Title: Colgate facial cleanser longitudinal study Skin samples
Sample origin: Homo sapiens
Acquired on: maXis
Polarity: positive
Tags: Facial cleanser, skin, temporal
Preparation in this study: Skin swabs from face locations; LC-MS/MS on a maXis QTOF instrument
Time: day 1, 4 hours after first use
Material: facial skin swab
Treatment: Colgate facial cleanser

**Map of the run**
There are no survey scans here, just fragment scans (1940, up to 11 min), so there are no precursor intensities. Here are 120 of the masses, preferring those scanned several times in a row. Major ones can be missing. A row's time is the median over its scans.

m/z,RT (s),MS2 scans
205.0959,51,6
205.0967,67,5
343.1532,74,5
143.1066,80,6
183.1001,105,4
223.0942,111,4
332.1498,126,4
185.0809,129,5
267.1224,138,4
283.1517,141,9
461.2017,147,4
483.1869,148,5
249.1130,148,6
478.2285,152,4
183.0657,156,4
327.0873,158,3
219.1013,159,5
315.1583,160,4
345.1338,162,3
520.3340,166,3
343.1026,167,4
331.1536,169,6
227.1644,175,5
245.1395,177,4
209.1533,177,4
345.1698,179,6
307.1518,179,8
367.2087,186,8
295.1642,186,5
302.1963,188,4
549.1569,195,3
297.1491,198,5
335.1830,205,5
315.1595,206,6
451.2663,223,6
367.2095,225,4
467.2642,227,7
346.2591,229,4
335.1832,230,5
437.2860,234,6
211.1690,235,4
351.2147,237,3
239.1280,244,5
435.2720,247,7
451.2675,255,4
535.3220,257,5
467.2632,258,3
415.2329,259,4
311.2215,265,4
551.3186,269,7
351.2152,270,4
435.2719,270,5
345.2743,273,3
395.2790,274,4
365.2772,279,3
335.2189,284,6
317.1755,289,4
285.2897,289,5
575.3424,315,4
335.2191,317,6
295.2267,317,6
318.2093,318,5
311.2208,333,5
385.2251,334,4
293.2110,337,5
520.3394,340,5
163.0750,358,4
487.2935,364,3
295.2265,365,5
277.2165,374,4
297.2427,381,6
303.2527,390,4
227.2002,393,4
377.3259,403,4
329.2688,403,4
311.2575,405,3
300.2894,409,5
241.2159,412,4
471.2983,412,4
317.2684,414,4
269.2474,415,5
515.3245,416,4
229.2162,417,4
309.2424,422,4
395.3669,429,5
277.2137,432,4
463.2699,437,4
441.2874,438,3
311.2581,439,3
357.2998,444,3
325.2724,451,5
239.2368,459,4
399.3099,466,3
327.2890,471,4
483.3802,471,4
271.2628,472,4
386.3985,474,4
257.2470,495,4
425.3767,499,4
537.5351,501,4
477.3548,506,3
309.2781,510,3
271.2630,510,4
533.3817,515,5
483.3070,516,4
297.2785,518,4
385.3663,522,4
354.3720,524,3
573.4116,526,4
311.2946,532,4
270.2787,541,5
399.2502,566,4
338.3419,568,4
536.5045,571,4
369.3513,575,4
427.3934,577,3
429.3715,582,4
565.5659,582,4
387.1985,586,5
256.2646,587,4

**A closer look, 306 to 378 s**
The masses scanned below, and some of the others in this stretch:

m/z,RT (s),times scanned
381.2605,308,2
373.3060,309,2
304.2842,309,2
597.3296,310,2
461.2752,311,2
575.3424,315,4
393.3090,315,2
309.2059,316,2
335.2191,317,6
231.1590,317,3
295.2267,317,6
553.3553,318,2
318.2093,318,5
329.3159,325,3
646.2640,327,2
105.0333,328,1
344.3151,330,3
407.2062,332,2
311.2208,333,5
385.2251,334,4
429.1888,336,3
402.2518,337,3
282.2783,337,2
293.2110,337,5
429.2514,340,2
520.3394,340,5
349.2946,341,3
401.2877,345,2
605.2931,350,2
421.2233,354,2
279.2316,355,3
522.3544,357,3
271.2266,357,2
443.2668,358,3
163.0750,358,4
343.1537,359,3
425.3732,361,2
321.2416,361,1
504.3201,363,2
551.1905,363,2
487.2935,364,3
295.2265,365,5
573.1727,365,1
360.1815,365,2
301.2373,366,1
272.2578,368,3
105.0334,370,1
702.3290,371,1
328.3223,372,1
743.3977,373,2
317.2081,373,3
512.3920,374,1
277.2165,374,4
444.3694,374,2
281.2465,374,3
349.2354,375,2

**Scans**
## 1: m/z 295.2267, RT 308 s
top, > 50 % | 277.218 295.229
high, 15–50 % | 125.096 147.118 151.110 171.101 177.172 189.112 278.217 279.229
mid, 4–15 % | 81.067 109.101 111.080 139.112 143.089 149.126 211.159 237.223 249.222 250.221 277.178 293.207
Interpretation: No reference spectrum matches. No confident formula. Precursor loses H2O to 277.218, CH2O2 to 249.222. Small ions: 139.112 C9H15O+, 109.101 C8H13+.

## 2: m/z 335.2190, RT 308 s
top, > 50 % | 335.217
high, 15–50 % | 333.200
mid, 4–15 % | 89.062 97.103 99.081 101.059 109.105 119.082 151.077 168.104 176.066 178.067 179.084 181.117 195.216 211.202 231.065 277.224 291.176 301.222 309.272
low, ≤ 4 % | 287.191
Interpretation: Best ion formula, uncertain: C18H32NaO4+. This scan alone may not settle the call.

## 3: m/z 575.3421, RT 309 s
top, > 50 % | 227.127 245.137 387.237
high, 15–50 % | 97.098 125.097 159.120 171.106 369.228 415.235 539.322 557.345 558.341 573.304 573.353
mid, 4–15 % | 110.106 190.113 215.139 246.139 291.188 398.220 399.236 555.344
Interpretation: Best ion formula, uncertain: C29H51O11+.
Annotated peaks: 125.097: C8H13O+; 227.127: C12H19O4+; 245.137: C12H21O5+; 369.228: C20H33O6+; 387.237: C20H35O7+; 399.236: C21H35O7+; 415.235: C21H35O8+; 539.322: C29H47O9+

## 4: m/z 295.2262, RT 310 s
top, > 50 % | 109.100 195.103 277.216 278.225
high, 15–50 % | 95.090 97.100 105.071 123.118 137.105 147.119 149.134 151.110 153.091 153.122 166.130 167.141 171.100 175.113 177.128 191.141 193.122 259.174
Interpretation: Composition C18H31O3+; not identified further.

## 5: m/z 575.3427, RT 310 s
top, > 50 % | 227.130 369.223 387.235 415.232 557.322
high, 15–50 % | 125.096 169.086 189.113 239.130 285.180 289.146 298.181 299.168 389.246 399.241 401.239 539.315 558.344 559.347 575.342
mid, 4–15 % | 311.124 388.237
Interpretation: Composition C29H51O11+; not identified further. This scan alone may not settle the call.

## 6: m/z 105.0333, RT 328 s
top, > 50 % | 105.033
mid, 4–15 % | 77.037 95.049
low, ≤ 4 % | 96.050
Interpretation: Best ion formula, uncertain: C7H5O+.

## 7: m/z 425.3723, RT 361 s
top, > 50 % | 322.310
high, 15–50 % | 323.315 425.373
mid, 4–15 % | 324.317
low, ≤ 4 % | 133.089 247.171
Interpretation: Tentatively CCCCCCCCC=CCCCCCCCC(=O)NCCC[N+](C)(C)CC(=O)[O-] or a related isomer (C25H48N2O3, [M+H]+). Estimated probability 0.67.
Annotated peaks: 322.310: C21H40NO+; 425.373: C25H49N2O3+ precursor

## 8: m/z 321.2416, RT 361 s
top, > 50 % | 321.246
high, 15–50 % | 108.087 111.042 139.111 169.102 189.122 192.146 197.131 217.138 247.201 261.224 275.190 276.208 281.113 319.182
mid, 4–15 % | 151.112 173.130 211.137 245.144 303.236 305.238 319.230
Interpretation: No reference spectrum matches. No confident formula. Small ions: 151.112 C10H15O+.

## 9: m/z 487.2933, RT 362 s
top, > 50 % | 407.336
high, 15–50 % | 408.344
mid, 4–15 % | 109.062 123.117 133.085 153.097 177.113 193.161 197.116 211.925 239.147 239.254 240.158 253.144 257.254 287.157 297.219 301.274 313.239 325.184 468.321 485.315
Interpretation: Best ion formula, uncertain: C30H44ClO3+. This scan alone may not settle the call. Some main peaks are unassigned, so the spectrum may be mixed.

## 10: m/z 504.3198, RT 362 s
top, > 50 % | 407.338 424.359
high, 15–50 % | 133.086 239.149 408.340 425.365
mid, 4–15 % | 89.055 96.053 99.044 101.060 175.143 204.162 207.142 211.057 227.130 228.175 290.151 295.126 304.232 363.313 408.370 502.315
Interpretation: Tentatively C12-alkyl-5-ethoxy-sulfate, CCCCCCCCCCCCOCCOCCOCCOCCOCCOS(=O)(=O)O or a related isomer (C22H46O9S, [M+NH4]+). This scan alone may not settle the call. Estimated probability 0.57.
Annotated peaks: 99.044: C5H7O2+; 101.060: C5H9O2+; 133.086: C6H13O3+; 207.142: C10H23O2S+; 211.057: C14H11S+; 228.175: C16H22N+; 239.149: C10H23O6+; 363.313: C20H43O5+; 407.338: C22H47O6+

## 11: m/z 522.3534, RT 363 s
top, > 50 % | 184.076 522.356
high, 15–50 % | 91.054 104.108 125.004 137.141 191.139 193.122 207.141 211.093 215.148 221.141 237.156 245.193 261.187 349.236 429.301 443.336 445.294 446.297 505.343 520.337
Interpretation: Best ion formula, uncertain: C26H53NO7P+.

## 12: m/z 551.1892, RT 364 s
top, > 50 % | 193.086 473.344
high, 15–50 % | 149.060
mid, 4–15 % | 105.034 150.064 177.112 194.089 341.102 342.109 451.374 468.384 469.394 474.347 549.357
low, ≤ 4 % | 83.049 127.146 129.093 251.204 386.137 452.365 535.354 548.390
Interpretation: Composition C30H31O10+; not identified further. This scan alone may not settle the call. Some main peaks are unassigned, so the spectrum may be mixed.

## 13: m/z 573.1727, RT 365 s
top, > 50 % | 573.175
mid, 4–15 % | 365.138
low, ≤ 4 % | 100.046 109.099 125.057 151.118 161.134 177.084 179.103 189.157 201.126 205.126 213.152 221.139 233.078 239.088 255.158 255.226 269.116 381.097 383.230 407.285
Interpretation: Composition C30H30NaO10+; not identified further. Another ion of the same compound would help confirm this.

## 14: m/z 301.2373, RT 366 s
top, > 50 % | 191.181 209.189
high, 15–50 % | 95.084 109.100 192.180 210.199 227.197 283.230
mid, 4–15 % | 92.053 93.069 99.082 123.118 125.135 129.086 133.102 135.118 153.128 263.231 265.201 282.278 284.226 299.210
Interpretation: Composition C17H33O4+; not identified further. This scan alone may not settle the call.

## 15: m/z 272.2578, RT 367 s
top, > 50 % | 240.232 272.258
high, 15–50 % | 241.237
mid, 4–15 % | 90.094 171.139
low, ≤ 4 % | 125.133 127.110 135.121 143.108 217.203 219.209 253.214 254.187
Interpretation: Composition C16H34NO2+; not identified further. This scan alone may not settle the call. Estimated probability 0.95.
Annotated peaks: 171.139: C10H19O2+; 240.232: C15H30NO+; 272.258: C16H34NO2+ precursor
Structure candidates for C16H30O2 [M+NH4]+, most likely first: 5-Dodecyldihydro-2(3H)-furanone, CCCCCCCCCCCCC1CCC(=O)O1 (0.18); 5-hexadecanolide, CCCCCCCCCCCC1CCCC(=O)O1 (0.03); something else (0.79)

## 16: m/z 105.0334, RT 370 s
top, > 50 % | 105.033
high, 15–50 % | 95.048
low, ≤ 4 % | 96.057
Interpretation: Best ion formula, uncertain: C7H5O+.

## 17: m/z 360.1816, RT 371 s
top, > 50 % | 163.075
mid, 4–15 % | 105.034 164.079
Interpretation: [M+NH4]+ of C20H22O5; best candidate, uncertain: Di(propylene glycol) dibenzoate, CC(COCC(C)OC(=O)c1ccccc1)OC(=O)c1ccccc1. Estimated probability 0.63. Likely class: Benzene and substituted derivatives.
Annotated peaks: 105.034: C7H5O+; 163.075: C10H11O2+
Structure candidates for C20H22O5 [M+NH4]+, most likely first: Di(propylene glycol) dibenzoate, CC(COCC(C)OC(=O)c1ccccc1)OC(=O)c1ccccc1 (0.63); 2-(2-benzoyloxypropoxy)propyl benzoate, CC(COC(=O)c1ccccc1)OCC(C)OC(=O)c1ccccc1 (0.14); 2-(1-benzoyloxypropan-2-yloxy)propyl benzoate, CC(COC(=O)c1ccccc1)OC(C)COC(=O)c1ccccc1 (0.06); 3-(3-benzoyloxypropoxy)propyl benzoate, O=C(OCCCOCCCOC(=O)c1ccccc1)c1ccccc1 (0.04); something else (0.13)

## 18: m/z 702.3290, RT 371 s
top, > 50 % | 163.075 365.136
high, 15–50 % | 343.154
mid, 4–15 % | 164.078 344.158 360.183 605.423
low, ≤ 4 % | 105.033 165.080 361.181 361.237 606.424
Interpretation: Tentatively Di(propylene glycol) dibenzoate, CC(COCC(C)OC(=O)c1ccccc1)OC(=O)c1ccccc1 or a related isomer (C20H22O5, [2M+NH4]+). Another ion of the same compound would help confirm this. Estimated probability 0.58.
Annotated peaks: 163.075: C10H11O2+; 343.154: C20H23O5+; 360.183: C20H26NO5+; 365.136: C22H21O5+

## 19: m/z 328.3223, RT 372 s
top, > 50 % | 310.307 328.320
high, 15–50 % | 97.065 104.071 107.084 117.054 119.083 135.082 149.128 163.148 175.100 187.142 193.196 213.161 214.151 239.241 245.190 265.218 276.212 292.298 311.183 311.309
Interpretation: Composition C20H42NO2+; not identified further. This scan alone may not settle the call.

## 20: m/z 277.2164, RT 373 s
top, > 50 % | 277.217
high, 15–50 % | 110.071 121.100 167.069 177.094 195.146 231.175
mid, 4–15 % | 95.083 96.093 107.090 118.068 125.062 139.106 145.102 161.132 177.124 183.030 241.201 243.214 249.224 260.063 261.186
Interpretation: Best ion formula, uncertain: C18H29O2+.

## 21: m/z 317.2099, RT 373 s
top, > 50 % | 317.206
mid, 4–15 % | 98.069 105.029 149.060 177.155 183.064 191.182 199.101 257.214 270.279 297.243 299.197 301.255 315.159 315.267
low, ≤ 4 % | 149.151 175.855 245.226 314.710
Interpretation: Best ion formula, uncertain: C18H30NaO3+. Another ion of the same compound would help confirm this.

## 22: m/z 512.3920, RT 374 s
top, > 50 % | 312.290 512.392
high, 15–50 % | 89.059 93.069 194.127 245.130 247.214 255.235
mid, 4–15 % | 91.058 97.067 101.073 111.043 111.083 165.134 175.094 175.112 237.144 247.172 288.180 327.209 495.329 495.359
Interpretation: Best ion formula, uncertain: C29H54NO6+. This scan alone may not settle the call.

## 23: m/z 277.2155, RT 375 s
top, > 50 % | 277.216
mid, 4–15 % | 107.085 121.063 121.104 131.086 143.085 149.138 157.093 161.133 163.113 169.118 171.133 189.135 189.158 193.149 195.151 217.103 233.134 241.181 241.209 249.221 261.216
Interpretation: Best ion formula, uncertain: C18H29O2+.

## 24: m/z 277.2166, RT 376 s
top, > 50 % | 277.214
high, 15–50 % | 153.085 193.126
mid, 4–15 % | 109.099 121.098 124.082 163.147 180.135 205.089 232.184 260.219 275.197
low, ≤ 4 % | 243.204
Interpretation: Composition C18H29O2+; not identified further. This scan alone may not settle the call.

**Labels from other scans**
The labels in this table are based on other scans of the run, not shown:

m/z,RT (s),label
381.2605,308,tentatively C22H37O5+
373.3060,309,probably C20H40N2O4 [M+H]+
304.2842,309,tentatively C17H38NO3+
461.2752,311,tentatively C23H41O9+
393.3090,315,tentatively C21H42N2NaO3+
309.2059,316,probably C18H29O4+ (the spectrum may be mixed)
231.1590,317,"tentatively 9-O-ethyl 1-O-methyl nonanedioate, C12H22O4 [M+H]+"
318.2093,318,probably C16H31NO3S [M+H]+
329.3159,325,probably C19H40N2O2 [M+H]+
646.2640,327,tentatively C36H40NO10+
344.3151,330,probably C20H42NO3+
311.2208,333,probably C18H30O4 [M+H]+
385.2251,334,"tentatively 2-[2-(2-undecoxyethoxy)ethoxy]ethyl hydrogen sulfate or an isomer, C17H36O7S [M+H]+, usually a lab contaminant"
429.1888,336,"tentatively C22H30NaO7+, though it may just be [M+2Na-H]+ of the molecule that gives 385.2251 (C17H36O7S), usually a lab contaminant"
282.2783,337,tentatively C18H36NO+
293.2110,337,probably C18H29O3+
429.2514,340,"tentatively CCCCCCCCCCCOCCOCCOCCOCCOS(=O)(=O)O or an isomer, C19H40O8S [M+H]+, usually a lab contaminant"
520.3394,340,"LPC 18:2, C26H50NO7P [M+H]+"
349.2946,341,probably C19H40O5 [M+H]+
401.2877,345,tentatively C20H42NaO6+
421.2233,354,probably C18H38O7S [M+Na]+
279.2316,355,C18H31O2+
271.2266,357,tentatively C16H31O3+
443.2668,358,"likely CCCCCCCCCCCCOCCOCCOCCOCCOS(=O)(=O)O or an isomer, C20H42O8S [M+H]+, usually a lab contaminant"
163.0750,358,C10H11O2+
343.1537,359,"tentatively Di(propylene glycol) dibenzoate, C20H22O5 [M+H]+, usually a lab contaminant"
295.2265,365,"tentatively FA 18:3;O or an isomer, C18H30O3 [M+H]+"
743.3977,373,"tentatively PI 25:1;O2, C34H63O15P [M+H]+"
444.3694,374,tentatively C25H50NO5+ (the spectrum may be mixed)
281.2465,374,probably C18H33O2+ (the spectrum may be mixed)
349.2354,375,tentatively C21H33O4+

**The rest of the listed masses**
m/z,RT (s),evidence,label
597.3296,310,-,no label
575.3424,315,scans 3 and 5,tentatively C29H51O11+
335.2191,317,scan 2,tentatively C18H32NaO4+
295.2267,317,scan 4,probably C18H31O3+
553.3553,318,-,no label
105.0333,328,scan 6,tentatively C7H5O+
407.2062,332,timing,"probably [M+Na]+ of the molecule that gives 385.2251 (C17H36O7S), usually a lab contaminant"
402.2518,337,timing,"probably [M+NH4]+ of the molecule that gives 385.2251 (C17H36O7S), usually a lab contaminant"
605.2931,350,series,"probably a PEG-type polymer or detergent, one of a series 44.026 Da apart in neutral mass"
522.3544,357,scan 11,tentatively C26H53NO7P+
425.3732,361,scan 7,"tentatively CCCCCCCCC=CCCCCCCCC(=O)NCCC[N+](C)(C)CC(=O)[O-] or an isomer, C25H48N2O3 [M+H]+, usually a lab contaminant"
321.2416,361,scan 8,no label
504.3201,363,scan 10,"tentatively C12-alkyl-5-ethoxy-sulfate or an isomer, C22H46O9S [M+NH4]+, usually a lab contaminant"
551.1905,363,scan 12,probably C30H31O10+ (the spectrum may be mixed)
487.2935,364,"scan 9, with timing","tentatively C30H44ClO3+ (the spectrum may be mixed), though it may just be [M+H]+ of the molecule that gives 504.3201 (tentatively C12-alkyl-5-ethoxy-sulfate or an isomer), usually a lab contaminant"
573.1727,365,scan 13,probably C30H30NaO10+
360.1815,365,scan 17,"tentatively Di(propylene glycol) dibenzoate, C20H22O5 [M+NH4]+, usually a lab contaminant"
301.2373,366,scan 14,probably C17H33O4+
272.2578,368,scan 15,probably C16H34NO2+
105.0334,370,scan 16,tentatively C7H5O+
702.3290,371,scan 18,"tentatively Di(propylene glycol) dibenzoate or an isomer, C20H22O5 [2M+NH4]+, usually a lab contaminant"
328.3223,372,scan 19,probably C20H42NO2+
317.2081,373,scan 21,tentatively C18H30NaO3+
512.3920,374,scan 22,tentatively C29H54NO6+
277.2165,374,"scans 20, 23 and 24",tentatively C18H29O2+

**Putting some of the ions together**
- At 334 s, 3 masses probably come from one molecule, tentatively 2-[2-(2-undecoxyethoxy)ethoxy]ethyl hydrogen sulfate or an isomer (C17H36O7S), usually a lab contaminant: 385.2251 [M+H]+, 407.2062 [M+Na]+ and 402.2518 [M+NH4]+.